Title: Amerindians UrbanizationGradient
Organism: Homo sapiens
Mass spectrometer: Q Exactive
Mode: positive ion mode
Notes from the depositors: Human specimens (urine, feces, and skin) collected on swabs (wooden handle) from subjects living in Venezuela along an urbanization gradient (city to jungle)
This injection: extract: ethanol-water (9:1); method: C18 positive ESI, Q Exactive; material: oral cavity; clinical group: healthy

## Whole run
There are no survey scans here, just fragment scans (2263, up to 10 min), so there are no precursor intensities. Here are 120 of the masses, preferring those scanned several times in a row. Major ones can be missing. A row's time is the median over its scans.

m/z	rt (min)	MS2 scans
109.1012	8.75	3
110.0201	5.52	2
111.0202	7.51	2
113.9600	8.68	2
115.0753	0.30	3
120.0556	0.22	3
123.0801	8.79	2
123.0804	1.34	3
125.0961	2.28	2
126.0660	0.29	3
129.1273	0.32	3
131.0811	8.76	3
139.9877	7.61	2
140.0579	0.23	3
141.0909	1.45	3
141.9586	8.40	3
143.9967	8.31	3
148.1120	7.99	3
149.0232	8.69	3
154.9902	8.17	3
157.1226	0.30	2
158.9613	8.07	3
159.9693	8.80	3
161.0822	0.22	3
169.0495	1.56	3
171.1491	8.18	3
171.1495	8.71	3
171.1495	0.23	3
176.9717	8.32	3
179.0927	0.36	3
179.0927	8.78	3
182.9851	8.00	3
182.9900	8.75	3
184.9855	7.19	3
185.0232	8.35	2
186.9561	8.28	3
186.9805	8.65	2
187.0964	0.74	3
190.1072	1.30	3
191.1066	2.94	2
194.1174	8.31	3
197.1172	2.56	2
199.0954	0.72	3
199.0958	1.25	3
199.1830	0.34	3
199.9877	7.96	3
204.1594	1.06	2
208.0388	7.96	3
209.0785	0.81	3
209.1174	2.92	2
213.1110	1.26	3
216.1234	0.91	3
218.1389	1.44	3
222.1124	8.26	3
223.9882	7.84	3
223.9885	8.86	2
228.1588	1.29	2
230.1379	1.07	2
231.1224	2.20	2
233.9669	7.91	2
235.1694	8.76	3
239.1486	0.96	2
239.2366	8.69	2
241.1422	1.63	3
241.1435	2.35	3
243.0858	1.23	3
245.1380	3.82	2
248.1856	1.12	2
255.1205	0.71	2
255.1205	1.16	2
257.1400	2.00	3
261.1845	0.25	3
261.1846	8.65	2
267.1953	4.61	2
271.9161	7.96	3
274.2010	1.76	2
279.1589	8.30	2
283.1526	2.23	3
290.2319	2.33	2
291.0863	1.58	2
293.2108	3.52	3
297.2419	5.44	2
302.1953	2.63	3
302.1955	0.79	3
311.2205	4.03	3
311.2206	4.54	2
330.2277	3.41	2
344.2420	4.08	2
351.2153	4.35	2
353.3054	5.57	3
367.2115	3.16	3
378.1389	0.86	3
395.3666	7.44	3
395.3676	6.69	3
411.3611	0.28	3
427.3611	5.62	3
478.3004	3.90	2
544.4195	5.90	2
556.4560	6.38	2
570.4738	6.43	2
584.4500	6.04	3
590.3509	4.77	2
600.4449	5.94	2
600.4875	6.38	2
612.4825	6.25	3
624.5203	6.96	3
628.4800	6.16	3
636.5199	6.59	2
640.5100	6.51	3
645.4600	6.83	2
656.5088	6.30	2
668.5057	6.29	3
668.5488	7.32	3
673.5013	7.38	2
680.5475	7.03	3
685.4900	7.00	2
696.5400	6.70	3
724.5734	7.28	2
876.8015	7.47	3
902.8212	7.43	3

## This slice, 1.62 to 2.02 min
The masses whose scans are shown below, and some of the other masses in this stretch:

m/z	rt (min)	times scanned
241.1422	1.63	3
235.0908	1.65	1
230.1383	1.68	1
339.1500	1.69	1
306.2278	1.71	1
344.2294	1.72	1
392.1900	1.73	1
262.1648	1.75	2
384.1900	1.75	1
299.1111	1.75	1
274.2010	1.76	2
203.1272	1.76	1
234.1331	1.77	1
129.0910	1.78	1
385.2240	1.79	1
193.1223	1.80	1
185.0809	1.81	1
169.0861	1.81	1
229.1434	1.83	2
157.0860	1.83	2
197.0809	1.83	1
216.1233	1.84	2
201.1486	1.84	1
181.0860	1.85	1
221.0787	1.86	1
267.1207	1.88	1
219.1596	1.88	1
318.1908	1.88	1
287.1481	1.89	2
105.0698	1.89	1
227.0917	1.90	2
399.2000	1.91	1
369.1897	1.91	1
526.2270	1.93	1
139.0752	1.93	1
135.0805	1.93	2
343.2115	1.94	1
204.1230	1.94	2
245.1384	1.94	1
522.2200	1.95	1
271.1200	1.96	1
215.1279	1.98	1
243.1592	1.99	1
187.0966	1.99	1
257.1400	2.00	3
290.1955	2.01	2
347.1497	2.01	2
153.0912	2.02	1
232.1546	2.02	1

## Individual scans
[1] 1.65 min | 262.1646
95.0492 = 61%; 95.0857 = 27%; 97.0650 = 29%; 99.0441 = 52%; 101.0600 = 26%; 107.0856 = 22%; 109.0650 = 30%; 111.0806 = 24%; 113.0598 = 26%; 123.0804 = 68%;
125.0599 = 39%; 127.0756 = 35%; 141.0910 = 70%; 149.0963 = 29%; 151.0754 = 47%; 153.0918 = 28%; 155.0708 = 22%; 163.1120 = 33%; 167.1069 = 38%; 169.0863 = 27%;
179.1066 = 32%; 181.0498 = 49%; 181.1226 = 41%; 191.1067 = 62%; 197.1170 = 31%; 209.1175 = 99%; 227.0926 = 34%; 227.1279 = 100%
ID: The ion is C12H24NO5+.
Fragment ions: 95.0492: C6H7O+ | 95.0857: C7H11+ | 97.0650: C6H9O+ | 99.0441: C5H7O2+ | 101.0600: C5H9O2+ | 107.0856: C8H11+ | 109.0650: C7H9O+ | 111.0806: C7H11O+ | 113.0598: C6H9O2+ | 125.0599: C7H9O2+ | 127.0756: C7H11O2+ | 141.0910: C8H13O2+ | 151.0754: C9H11O2+ | 153.0918: C9H13O2+ | 163.1120: C11H15O+ | 167.1069: C10H15O2+ | 169.0863: C9H13O3+ | 179.1066: C11H15O2+ | 181.1226: C11H17O2+ | 191.1067: C12H15O2+ | 197.1170: C11H17O3+ | 209.1175: C12H17O3+ (2 H2O + NH3 lost) | 227.1279: C12H19O4+ (H2O + NH3 lost)

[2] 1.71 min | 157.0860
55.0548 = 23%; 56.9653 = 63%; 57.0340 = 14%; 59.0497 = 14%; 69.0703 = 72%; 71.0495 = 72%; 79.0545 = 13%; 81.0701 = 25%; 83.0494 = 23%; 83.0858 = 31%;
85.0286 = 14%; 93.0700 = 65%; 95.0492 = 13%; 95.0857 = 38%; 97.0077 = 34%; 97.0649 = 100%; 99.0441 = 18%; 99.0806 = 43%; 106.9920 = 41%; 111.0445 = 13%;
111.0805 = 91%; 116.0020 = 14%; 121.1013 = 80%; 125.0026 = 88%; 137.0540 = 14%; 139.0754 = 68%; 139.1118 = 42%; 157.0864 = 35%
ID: The ion is C8H13O3+.
Fragment ions: 55.0548: C4H7+ | 57.0340: C3H5O+ | 59.0497: C3H7O+ (C5H6O2 lost) | 69.0703: C5H9+ (C3H4O3 lost) | 71.0495: C4H7O+ (C4H6O2 lost) | 79.0545: C6H7+ (C2H6O3 lost) | 81.0701: C6H9+ (C2H4O3 lost) | 83.0494: C5H7O+ (C3H6O2 lost) | 83.0858: C6H11+ (C2H2O3 lost) | 85.0286: C4H5O2+ (C4H8O lost) | 93.0700: C7H9+ (CH2O2 + H2O lost) | 95.0492: C6H7O+ (C2H6O2 lost) | 95.0857: C7H11+ (CH2O3 lost) | 97.0649: C6H9O+ (C2H4O2 lost) | 99.0441: C5H7O2+ (C3H6O lost) | 99.0806: C6H11O+ (C2H2O2 lost) | 111.0445: C6H7O2+ (C2H6O lost) | 111.0805: C7H11O+ (CH2O2 lost) | 139.0754: C8H11O2+ (H2O lost) | 157.0864: C8H13O3+ precursor

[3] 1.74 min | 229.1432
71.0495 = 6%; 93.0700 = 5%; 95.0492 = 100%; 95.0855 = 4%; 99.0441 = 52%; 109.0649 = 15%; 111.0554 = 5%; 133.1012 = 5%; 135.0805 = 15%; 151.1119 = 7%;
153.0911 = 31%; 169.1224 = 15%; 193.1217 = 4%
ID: Ion C12H21O4+, likely [M+H]+ of C12H20O4; structure open.
Fragment ions: 71.0495: C4H7O+ | 93.0700: C7H9+ | 95.0492: C6H7O+ | 95.0855: C7H11+ | 99.0441: C5H7O2+ | 109.0649: C7H9O+ | 151.1119: C10H15O+ (C2H6O3 lost) | 153.0911: C9H13O2+ (C3H8O2 lost) | 169.1224: C10H17O2+ (C2H4O2 lost) | 193.1217: C12H17O2+ (2 H2O lost)

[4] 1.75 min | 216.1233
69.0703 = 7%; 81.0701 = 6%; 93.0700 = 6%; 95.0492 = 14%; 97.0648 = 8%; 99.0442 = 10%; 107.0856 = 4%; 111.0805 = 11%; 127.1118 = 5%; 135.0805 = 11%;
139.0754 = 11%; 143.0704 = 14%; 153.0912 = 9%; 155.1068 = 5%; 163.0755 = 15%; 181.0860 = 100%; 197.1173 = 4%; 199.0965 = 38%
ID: The ion is C10H18NO4+.
Fragment ions: 69.0703: C5H9+ | 81.0701: C6H9+ | 93.0700: C7H9+ | 95.0492: C6H7O+ | 97.0648: C6H9O+ | 99.0442: C5H7O2+ | 107.0856: C8H11+ | 111.0805: C7H11O+ | 127.1118: C8H15O+ (C2H3NO3 lost) | 139.0754: C8H11O2+ (C2H7NO2 lost) | 143.0704: C7H11O3+ (C3H7NO lost) | 153.0912: C9H13O2+ (CH5NO2 lost) | 155.1068: C9H15O2+ (CH3NO2 lost) | 163.0755: C10H11O2+ (2 H2O + NH3 lost) | 181.0860: C10H13O3+ (H2O + NH3 lost) | 199.0965: C10H15O4+ (NH3 lost)

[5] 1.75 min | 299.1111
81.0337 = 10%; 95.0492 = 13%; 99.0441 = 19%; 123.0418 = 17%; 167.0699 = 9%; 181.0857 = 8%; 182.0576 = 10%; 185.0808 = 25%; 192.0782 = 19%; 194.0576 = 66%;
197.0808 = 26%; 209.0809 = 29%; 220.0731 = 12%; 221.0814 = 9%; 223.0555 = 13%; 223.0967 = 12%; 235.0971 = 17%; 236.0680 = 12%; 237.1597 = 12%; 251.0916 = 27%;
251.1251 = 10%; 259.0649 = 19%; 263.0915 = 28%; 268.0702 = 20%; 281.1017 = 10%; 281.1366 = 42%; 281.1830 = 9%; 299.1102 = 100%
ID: The ion is C14H19O7+.
Fragment ions: 81.0337: C5H5O+ | 95.0492: C6H7O+ | 99.0441: C5H7O2+ | 167.0699: C9H11O3+ | 181.0857: C10H13O3+ | 182.0576: C9H10O4+• | 185.0808: C9H13O4+ | 192.0782: C11H12O3+• | 194.0576: C10H10O4+• | 197.0808: C10H13O4+ | 209.0809: C11H13O4+ (C3H6O3 lost) | 220.0731: C12H12O4+• | 221.0814: C12H13O4+ (C2H6O3 lost) | 223.0967: C12H15O4+ (C2H4O3 lost) | 235.0971: C13H15O4+ (CH2O2 + H2O lost) | 236.0680: C12H12O5+• | 251.0916: C13H15O5+ (CH4O2 lost) | 263.0915: C14H15O5+ (2 H2O lost) | 281.1017: C14H17O6+ (H2O lost) | 299.1102: C14H19O7+ precursor

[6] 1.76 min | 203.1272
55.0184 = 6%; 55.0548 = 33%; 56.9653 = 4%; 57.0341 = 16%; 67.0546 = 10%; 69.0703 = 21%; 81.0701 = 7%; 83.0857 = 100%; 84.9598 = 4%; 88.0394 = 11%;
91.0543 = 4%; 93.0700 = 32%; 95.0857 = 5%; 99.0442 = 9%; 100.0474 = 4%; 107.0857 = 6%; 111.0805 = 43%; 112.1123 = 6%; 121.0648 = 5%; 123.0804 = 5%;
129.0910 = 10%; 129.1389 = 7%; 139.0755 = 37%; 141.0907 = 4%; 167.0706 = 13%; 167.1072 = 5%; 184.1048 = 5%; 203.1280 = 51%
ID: The ion is C10H19O4+.
Fragment ions: 55.0184: C3H3O+ | 55.0548: C4H7+ | 57.0341: C3H5O+ | 67.0546: C5H7+ | 69.0703: C5H9+ | 81.0701: C6H9+ | 83.0857: C6H11+ | 91.0543: C7H7+ | 93.0700: C7H9+ | 95.0857: C7H11+ | 99.0442: C5H7O2+ | 107.0857: C8H11+ | 111.0805: C7H11O+ (C3H8O3 lost) | 121.0648: C8H9O+ | 129.0910: C7H13O2+ (C3H6O2 lost) | 139.0755: C8H11O2+ | 141.0907: C8H13O2+ (C2H6O2 lost) | 167.1072: C10H15O2+ (2 H2O lost) | 203.1280: C10H19O4+ precursor

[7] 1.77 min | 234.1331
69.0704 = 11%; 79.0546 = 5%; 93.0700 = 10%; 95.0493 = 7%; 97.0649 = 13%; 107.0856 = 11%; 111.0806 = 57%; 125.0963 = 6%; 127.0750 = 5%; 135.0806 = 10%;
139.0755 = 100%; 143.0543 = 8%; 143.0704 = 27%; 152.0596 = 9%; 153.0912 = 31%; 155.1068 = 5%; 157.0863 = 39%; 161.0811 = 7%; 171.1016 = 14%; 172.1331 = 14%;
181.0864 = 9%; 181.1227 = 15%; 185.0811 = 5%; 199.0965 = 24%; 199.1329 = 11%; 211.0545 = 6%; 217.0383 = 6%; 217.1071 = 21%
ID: The ion is C10H20NO5+.
Fragment ions: 69.0704: C5H9+ | 79.0546: C6H7+ | 93.0700: C7H9+ | 95.0493: C6H7O+ | 97.0649: C6H9O+ | 107.0856: C8H11+ | 111.0806: C7H11O+ | 127.0750: C7H11O2+ | 139.0755: C8H11O2+ | 143.0704: C7H11O3+ (C3H9NO2 lost) | 153.0912: C9H13O2+ | 155.1068: C9H15O2+ (CH5NO3 lost) | 157.0863: C8H13O3+ (C2H7NO2 lost) | 161.0811: C7H13O4+ (C3H7NO lost) | 171.1016: C9H15O3+ (CH5NO2 lost) | 172.1331: C9H18NO2+ (CH2O3 lost) | 181.0864: C10H13O3+ (2 H2O + NH3 lost) | 185.0811: C9H13O4+ | 199.0965: C10H15O4+ (H2O + NH3 lost) | 217.1071: C10H17O5+ (NH3 lost)

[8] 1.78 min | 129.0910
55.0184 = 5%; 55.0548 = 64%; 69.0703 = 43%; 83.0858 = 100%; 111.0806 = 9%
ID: Ion C7H13O2+, likely [M+H]+ of C7H12O2; structure open. Likely class: Lactones.
Fragment ions: 55.0184: C3H3O+ (C4H10O lost) | 55.0548: C4H7+ (C3H6O2 lost) | 69.0703: C5H9+ (C2H4O2 lost) | 83.0858: C6H11+ (CH2O2 lost) | 111.0806: C7H11O+ (H2O lost)
Structure candidates for C7H12O2 [M+H]+, most likely first: CCC1CCCC(=O)O1 4% | 4-butan-2-yloxetan-2-one, CCC(C)C1CC(=O)O1 4% | CC1CCC(=O)OC1C 4% | other 88%

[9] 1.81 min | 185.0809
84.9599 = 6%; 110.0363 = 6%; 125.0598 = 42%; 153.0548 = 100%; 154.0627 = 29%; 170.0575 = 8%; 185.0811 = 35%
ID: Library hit: 3,4,5-Trimethoxyphenol; C9H12O4; [M+H]+; COc1cc(O)cc(OC)c1OC.
Fragment ions: 125.0598: C7H9O2+ (C2H4O2 lost) | 153.0548: C8H9O3+ (CH4O lost) | 154.0627: C8H10O3+• | 185.0811: C9H13O4+ precursor

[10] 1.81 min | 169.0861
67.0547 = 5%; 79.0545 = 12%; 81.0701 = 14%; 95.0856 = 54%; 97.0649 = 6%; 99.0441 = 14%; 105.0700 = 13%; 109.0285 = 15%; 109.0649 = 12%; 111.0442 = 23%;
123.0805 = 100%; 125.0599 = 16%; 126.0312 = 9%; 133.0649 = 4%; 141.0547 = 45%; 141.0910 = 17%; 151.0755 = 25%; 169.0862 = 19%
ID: The ion is C9H13O3+.
Fragment ions: 67.0547: C5H7+ | 79.0545: C6H7+ (C3H6O3 lost) | 81.0701: C6H9+ (C3H4O3 lost) | 95.0856: C7H11+ (C2H2O3 lost) | 97.0649: C6H9O+ (C3H4O2 lost) | 99.0441: C5H7O2+ (C4H6O lost) | 105.0700: C8H9+ (CH2O2 + H2O lost) | 109.0285: C6H5O2+ (C3H8O lost) | 109.0649: C7H9O+ (C2H4O2 lost) | 111.0442: C6H7O2+ (C3H6O lost) | 125.0599: C7H9O2+ (C2H4O lost) | 133.0649: C9H9O+ (2 H2O lost) | 141.0547: C7H9O3+ (C2H4 lost) | 141.0910: C8H13O2+ (CO lost) | 151.0755: C9H11O2+ (H2O lost) | 169.0862: C9H13O3+ precursor

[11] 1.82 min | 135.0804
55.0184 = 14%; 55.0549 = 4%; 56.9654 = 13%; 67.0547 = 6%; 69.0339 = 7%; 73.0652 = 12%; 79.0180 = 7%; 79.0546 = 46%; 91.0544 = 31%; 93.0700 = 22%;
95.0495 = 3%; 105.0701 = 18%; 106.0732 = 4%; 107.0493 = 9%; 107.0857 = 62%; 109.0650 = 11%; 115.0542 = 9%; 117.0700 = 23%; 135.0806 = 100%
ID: The ion is C9H11O+.
Fragment ions: 55.0184: C3H3O+ (C6H8 lost) | 55.0549: C4H7+ (C5H4O lost) | 67.0547: C5H7+ (C4H4O lost) | 69.0339: C4H5O+ (C5H6 lost) | 79.0180: C5H3O+ (C4H8 lost) | 79.0546: C6H7+ (C3H4O lost) | 91.0544: C7H7+ (C2H4O lost) | 93.0700: C7H9+ (C2H2O lost) | 95.0495: C6H7O+ (C3H4 lost) | 105.0701: C8H9+ (CH2O lost) | 107.0493: C7H7O+ (C2H4 lost) | 107.0857: C8H11+ (CO lost) | 109.0650: C7H9O+ (C2H2 lost) | 117.0700: C9H9+ (H2O lost)

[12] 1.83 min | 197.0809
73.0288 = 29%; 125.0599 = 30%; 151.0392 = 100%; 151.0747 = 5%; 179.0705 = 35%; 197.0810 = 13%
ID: The ion is C10H13O4+.
Fragment ions: 73.0288: C3H5O2+ | 125.0599: C7H9O2+ (C3H4O2 lost) | 151.0392: C8H7O3+ (C2H6O lost) | 151.0747: C9H11O2+ (CH2O2 lost) | 179.0705: C10H11O3+ (H2O lost) | 197.0810: C10H13O4+ precursor

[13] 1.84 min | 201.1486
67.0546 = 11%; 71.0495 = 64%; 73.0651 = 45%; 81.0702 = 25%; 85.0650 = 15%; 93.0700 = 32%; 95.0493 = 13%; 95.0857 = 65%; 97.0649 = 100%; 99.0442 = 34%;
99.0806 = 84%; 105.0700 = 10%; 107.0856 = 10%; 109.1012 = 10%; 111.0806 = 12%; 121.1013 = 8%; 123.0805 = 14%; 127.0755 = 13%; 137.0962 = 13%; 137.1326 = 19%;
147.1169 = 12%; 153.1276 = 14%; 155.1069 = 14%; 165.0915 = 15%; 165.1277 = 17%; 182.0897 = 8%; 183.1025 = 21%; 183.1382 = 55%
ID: Ion C11H21O3+, likely [M+H]+ of C11H20O3; structure open.
Fragment ions: 67.0546: C5H7+ | 71.0495: C4H7O+ | 73.0651: C4H9O+ | 81.0702: C6H9+ | 85.0650: C5H9O+ | 93.0700: C7H9+ | 95.0493: C6H7O+ | 95.0857: C7H11+ | 97.0649: C6H9O+ | 99.0442: C5H7O2+ | 99.0806: C6H11O+ | 105.0700: C8H9+ | 107.0856: C8H11+ | 109.1012: C8H13+ (C3H8O3 lost) | 111.0806: C7H11O+ (C4H10O2 lost) | 127.0755: C7H11O2+ (C4H10O lost) | 137.0962: C9H13O+ | 137.1326: C10H17+ (CH2O2 + H2O lost) | 147.1169: C11H15+ (3 H2O lost) | 153.1276: C10H17O+ (CH4O2 lost) | 155.1069: C9H15O2+ (C2H6O lost) | 165.1277: C11H17O+ (2 H2O lost) | 183.1382: C11H19O2+ (H2O lost)

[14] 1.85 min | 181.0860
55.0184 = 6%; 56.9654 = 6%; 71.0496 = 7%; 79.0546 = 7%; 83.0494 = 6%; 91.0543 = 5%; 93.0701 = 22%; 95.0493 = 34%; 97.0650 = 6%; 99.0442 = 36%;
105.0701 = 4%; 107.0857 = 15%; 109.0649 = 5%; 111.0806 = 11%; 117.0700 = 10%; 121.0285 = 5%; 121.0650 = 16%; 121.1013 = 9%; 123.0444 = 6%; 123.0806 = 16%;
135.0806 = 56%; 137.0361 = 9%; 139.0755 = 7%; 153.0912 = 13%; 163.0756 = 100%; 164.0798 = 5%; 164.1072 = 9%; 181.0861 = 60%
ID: The ion is C10H13O3+.
Fragment ions: 55.0184: C3H3O+ | 71.0496: C4H7O+ | 79.0546: C6H7+ | 83.0494: C5H7O+ (C5H6O2 lost) | 91.0543: C7H7+ (C3H6O3 lost) | 93.0701: C7H9+ (C3H4O3 lost) | 95.0493: C6H7O+ (C4H6O2 lost) | 97.0650: C6H9O+ (C4H4O2 lost) | 99.0442: C5H7O2+ (C5H6O lost) | 105.0701: C8H9+ (C2H4O3 lost) | 107.0857: C8H11+ (C2H2O3 lost) | 109.0649: C7H9O+ (C3H4O2 lost) | 111.0806: C7H11O+ (C3H2O2 lost) | 117.0700: C9H9+ (CH2O2 + H2O lost) | 121.0285: C7H5O2+ (C3H8O lost) | 121.0650: C8H9O+ (C2H4O2 lost) | 123.0444: C7H7O2+ (C3H6O lost) | 139.0755: C8H11O2+ (C2H2O lost) | 153.0912: C9H13O2+ (CO lost) | 163.0756: C10H11O2+ (H2O lost) | 181.0861: C10H13O3+ precursor

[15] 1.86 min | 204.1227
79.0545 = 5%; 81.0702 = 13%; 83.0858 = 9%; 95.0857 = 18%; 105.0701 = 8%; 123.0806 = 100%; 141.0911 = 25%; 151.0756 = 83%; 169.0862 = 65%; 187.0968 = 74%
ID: The ion is C9H18NO4+.
Fragment ions: 79.0545: C6H7+ | 81.0702: C6H9+ | 83.0858: C6H11+ | 95.0857: C7H11+ | 105.0701: C8H9+ | 141.0911: C8H13O2+ (CH5NO2 lost) | 151.0756: C9H11O2+ (2 H2O + NH3 lost) | 169.0862: C9H13O3+ (H2O + NH3 lost) | 187.0968: C9H15O4+ (NH3 lost)

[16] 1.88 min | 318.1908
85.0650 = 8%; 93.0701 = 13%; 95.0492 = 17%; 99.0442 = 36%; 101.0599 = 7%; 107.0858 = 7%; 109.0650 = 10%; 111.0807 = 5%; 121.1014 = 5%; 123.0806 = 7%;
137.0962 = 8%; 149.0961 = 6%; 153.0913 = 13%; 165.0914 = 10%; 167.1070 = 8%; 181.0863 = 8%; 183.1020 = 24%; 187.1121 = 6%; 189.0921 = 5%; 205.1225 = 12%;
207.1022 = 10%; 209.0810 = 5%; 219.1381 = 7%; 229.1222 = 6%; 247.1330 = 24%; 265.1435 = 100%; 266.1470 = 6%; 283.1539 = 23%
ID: Ion C15H28NO6+, likely [M+NH4]+ of C15H24O6; structure open.
Fragment ions: 85.0650: C5H9O+ | 93.0701: C7H9+ | 95.0492: C6H7O+ | 99.0442: C5H7O2+ | 101.0599: C5H9O2+ | 107.0858: C8H11+ | 109.0650: C7H9O+ | 111.0807: C7H11O+ | 137.0962: C9H13O+ | 153.0913: C9H13O2+ | 165.0914: C10H13O2+ | 167.1070: C10H15O2+ | 183.1020: C10H15O3+ | 187.1121: C13H15O+ | 189.0921: C12H13O2+ | 205.1225: C13H17O2+ | 207.1022: C12H15O3+ | 219.1381: C14H19O2+ | 229.1222: C15H17O2+ | 247.1330: C15H19O3+ | 265.1435: C15H21O4+ (2 H2O + NH3 lost) | 283.1539: C15H23O5+ (H2O + NH3 lost)

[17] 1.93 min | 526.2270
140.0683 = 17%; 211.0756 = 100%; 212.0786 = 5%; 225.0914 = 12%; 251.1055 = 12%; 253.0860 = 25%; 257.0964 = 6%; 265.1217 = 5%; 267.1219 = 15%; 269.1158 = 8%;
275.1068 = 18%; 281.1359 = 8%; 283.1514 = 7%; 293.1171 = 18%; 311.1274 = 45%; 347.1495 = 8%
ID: Ion C25H36NO11+, likely [M+NH4]+ of C25H32O11; structure open.
Fragment ions: 211.0756: C14H11O2+ | 225.0914: C15H13O2+ | 251.1055: C17H15O2+ | 253.0860: C16H13O3+ | 257.0964: C19H13O+ | 265.1217: C18H17O2+ | 267.1219: C14H19O5+ | 275.1068: C19H15O2+ | 347.1495: C19H23O6+

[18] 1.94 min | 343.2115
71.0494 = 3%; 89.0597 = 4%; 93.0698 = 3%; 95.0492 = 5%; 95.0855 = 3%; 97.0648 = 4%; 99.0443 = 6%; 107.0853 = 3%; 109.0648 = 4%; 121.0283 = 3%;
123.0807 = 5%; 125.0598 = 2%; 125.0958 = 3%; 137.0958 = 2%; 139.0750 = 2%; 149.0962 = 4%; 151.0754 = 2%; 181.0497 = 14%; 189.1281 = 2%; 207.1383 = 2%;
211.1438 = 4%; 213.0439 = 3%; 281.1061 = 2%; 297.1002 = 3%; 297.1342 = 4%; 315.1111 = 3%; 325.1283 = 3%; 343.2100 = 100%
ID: Low-mass fragments fit 107.0853 C8H11+, 95.0855 C7H11+, 93.0698 C7H9+, 89.0597 C4H9O2+. Commonly read as 89.0597 (polyethylene glycol unit), though other structures fit. No confident formula. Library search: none.

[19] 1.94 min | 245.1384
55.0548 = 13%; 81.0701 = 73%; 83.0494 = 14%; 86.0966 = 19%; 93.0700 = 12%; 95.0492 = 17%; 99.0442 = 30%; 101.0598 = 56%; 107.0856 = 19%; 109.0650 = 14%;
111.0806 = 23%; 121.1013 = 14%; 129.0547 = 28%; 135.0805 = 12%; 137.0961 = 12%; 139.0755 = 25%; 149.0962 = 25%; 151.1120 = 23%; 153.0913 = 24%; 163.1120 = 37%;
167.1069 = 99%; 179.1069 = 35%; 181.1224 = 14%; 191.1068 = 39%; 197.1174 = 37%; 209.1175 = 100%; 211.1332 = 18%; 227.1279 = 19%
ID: Formula only (level 4): C12H20O5, [M+H]+.
Fragment ions: 55.0548: C4H7+ | 81.0701: C6H9+ | 83.0494: C5H7O+ | 93.0700: C7H9+ | 95.0492: C6H7O+ | 99.0442: C5H7O2+ | 101.0598: C5H9O2+ | 107.0856: C8H11+ | 109.0650: C7H9O+ | 111.0806: C7H11O+ | 129.0547: C6H9O3+ | 137.0961: C9H13O+ | 139.0755: C8H11O2+ | 151.1120: C10H15O+ (C2H6O4 lost) | 153.0913: C9H13O2+ (C3H8O3 lost) | 163.1120: C11H15O+ | 167.1069: C10H15O2+ (C2H6O3 lost) | 179.1069: C11H15O2+ | 181.1224: C11H17O2+ (CH2O2 + H2O lost) | 191.1068: C12H15O2+ (3 H2O lost) | 197.1174: C11H17O3+ (CH4O2 lost) | 209.1175: C12H17O3+ (2 H2O lost) | 227.1279: C12H19O4+ (H2O lost)

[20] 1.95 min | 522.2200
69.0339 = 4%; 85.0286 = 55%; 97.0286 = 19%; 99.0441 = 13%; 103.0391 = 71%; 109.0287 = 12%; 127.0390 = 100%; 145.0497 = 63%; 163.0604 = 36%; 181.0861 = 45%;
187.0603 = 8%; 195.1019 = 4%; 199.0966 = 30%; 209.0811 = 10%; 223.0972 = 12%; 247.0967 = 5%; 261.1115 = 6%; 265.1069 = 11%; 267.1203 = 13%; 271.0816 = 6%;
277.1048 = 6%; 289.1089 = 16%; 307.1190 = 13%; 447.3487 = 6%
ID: Ion C22H36NO13+, likely [M+NH4]+ of C22H32O13; structure open.
Fragment ions: 69.0339: C4H5O+ | 85.0286: C4H5O2+ | 97.0286: C5H5O2+ | 99.0441: C5H7O2+ | 103.0391: C4H7O3+ | 109.0287: C6H5O2+ | 127.0390: C6H7O3+ | 145.0497: C6H9O4+ | 163.0604: C6H11O5+ | 181.0861: C10H13O3+ | 187.0603: C8H11O5+ | 195.1019: C11H15O3+ | 199.0966: C10H15O4+ | 209.0811: C11H13O4+ | 223.0972: C12H15O4+ | 247.0967: C14H15O4+ | 261.1115: C15H17O4+ | 265.1069: C14H17O5+ | 271.0816: C12H15O7+

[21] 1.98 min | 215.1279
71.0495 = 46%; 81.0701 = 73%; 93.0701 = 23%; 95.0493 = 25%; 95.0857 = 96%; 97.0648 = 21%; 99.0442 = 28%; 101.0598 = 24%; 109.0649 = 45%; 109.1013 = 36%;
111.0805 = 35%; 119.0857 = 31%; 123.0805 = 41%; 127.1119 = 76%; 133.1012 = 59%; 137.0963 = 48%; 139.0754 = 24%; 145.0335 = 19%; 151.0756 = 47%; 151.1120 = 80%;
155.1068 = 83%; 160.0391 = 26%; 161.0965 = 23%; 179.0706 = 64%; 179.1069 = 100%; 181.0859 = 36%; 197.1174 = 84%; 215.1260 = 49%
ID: The ion is C11H19O4+.
Fragment ions: 71.0495: C4H7O+ | 81.0701: C6H9+ | 93.0701: C7H9+ | 95.0493: C6H7O+ | 95.0857: C7H11+ | 97.0648: C6H9O+ | 99.0442: C5H7O2+ | 101.0598: C5H9O2+ | 109.0649: C7H9O+ | 109.1013: C8H13+ | 111.0805: C7H11O+ | 119.0857: C9H11+ | 127.1119: C8H15O+ (C3H4O3 lost) | 137.0963: C9H13O+ (C2H6O3 lost) | 139.0754: C8H11O2+ (C3H8O2 lost) | 151.0756: C9H11O2+ | 151.1120: C10H15O+ (CH2O2 + H2O lost) | 155.1068: C9H15O2+ (C2H4O2 lost) | 161.0965: C11H13O+ (3 H2O lost) | 179.1069: C11H15O2+ (2 H2O lost) | 181.0859: C10H13O3+ | 197.1174: C11H17O3+ (H2O lost) | 215.1260: C11H19O4+ precursor

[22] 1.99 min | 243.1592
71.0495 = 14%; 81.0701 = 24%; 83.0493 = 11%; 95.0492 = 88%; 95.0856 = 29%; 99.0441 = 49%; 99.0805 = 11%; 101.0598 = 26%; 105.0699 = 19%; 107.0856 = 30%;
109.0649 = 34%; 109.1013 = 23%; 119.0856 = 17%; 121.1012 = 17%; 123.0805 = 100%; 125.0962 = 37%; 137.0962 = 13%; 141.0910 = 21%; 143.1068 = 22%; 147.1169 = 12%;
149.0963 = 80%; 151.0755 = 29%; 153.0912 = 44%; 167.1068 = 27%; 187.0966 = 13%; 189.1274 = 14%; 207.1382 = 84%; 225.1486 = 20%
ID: Ion C13H23O4+, likely [M+H]+ of C13H22O4; structure open.
Fragment ions: 71.0495: C4H7O+ | 81.0701: C6H9+ | 83.0493: C5H7O+ | 95.0492: C6H7O+ | 95.0856: C7H11+ | 99.0441: C5H7O2+ | 99.0805: C6H11O+ | 101.0598: C5H9O2+ | 105.0699: C8H9+ | 107.0856: C8H11+ | 109.0649: C7H9O+ | 109.1013: C8H13+ | 119.0856: C9H11+ | 137.0962: C9H13O+ | 141.0910: C8H13O2+ | 143.1068: C8H15O2+ | 147.1169: C11H15+ | 153.0912: C9H13O2+ (C4H10O2 lost) | 167.1068: C10H15O2+ (C3H8O2 lost) | 187.0966: C9H15O4+ (C4H8 lost) | 189.1274: C13H17O+ (3 H2O lost) | 207.1382: C13H19O2+ (2 H2O lost) | 225.1486: C13H21O3+ (H2O lost)

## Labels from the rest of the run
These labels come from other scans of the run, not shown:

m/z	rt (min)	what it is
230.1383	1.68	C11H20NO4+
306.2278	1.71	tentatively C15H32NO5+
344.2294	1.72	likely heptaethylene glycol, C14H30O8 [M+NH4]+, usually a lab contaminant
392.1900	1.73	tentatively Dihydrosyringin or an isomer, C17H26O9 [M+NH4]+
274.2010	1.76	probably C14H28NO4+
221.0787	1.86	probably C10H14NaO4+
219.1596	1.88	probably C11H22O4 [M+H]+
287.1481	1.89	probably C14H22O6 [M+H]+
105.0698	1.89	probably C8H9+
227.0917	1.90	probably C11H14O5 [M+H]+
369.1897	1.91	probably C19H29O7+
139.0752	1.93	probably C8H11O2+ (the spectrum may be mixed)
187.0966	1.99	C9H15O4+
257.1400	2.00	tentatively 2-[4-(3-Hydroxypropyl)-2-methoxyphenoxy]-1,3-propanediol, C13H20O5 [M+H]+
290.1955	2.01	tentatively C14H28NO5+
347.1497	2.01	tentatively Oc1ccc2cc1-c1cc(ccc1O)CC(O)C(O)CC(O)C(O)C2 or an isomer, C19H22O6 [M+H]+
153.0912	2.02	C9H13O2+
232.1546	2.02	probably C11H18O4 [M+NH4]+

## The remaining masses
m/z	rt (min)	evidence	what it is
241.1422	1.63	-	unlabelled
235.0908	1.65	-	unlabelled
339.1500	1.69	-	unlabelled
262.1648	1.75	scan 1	C12H24NO5+
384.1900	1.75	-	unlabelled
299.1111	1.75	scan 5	C14H19O7+
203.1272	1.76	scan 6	C10H19O4+
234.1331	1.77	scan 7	C10H20NO5+
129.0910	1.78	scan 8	probably C7H12O2 [M+H]+
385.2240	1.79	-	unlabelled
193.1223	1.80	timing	probably [M+H-2H2O]+ of the molecule that gives 229.1434 (C12H20O4)
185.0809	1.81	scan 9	putatively 3,4,5-Trimethoxyphenol, C9H12O4 [M+H]+
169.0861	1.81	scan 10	C9H13O3+
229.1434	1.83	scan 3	probably C12H20O4 [M+H]+
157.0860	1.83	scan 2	C8H13O3+
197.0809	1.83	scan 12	C10H13O4+
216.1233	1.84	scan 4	C10H18NO4+
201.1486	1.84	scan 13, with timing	probably [M+H-H2O]+ of the molecule that gives 219.1596 (C11H22O4)
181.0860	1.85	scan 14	C10H13O3+
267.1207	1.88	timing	probably [M+Na]+ of the molecule that gives 245.1384 (C12H20O5)
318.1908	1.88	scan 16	probably C15H24O6 [M+NH4]+
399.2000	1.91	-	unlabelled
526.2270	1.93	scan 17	probably C25H32O11 [M+NH4]+
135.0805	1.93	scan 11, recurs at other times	C9H11O+ (perhaps background, or a peak's tail)
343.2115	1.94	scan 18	unlabelled
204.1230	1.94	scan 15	C9H18NO4+
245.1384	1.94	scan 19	probably C12H20O5 [M+H]+
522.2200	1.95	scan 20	probably C22H32O13 [M+NH4]+
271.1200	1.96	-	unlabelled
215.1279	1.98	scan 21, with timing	probably [M+H]+ of the molecule that gives 232.1546 (C11H18O4)
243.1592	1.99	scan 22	probably C13H22O4 [M+H]+

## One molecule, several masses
- At 1.83 min, 2 masses probably come from one molecule, C12H20O4: 229.1434 [M+H]+ and 193.1223 [M+H-2H2O]+.
- At 1.88 min, 2 masses probably come from one molecule, C11H22O4: 219.1596 [M+H]+ and 201.1486 [M+H-H2O]+.
- At 1.94 min, 2 masses probably come from one molecule, C12H20O5: 245.1384 [M+H]+ and 267.1207 [M+Na]+.
- At 2.02 min, 2 masses probably come from one molecule, C11H18O4: 232.1546 [M+NH4]+ and 215.1279 [M+H]+.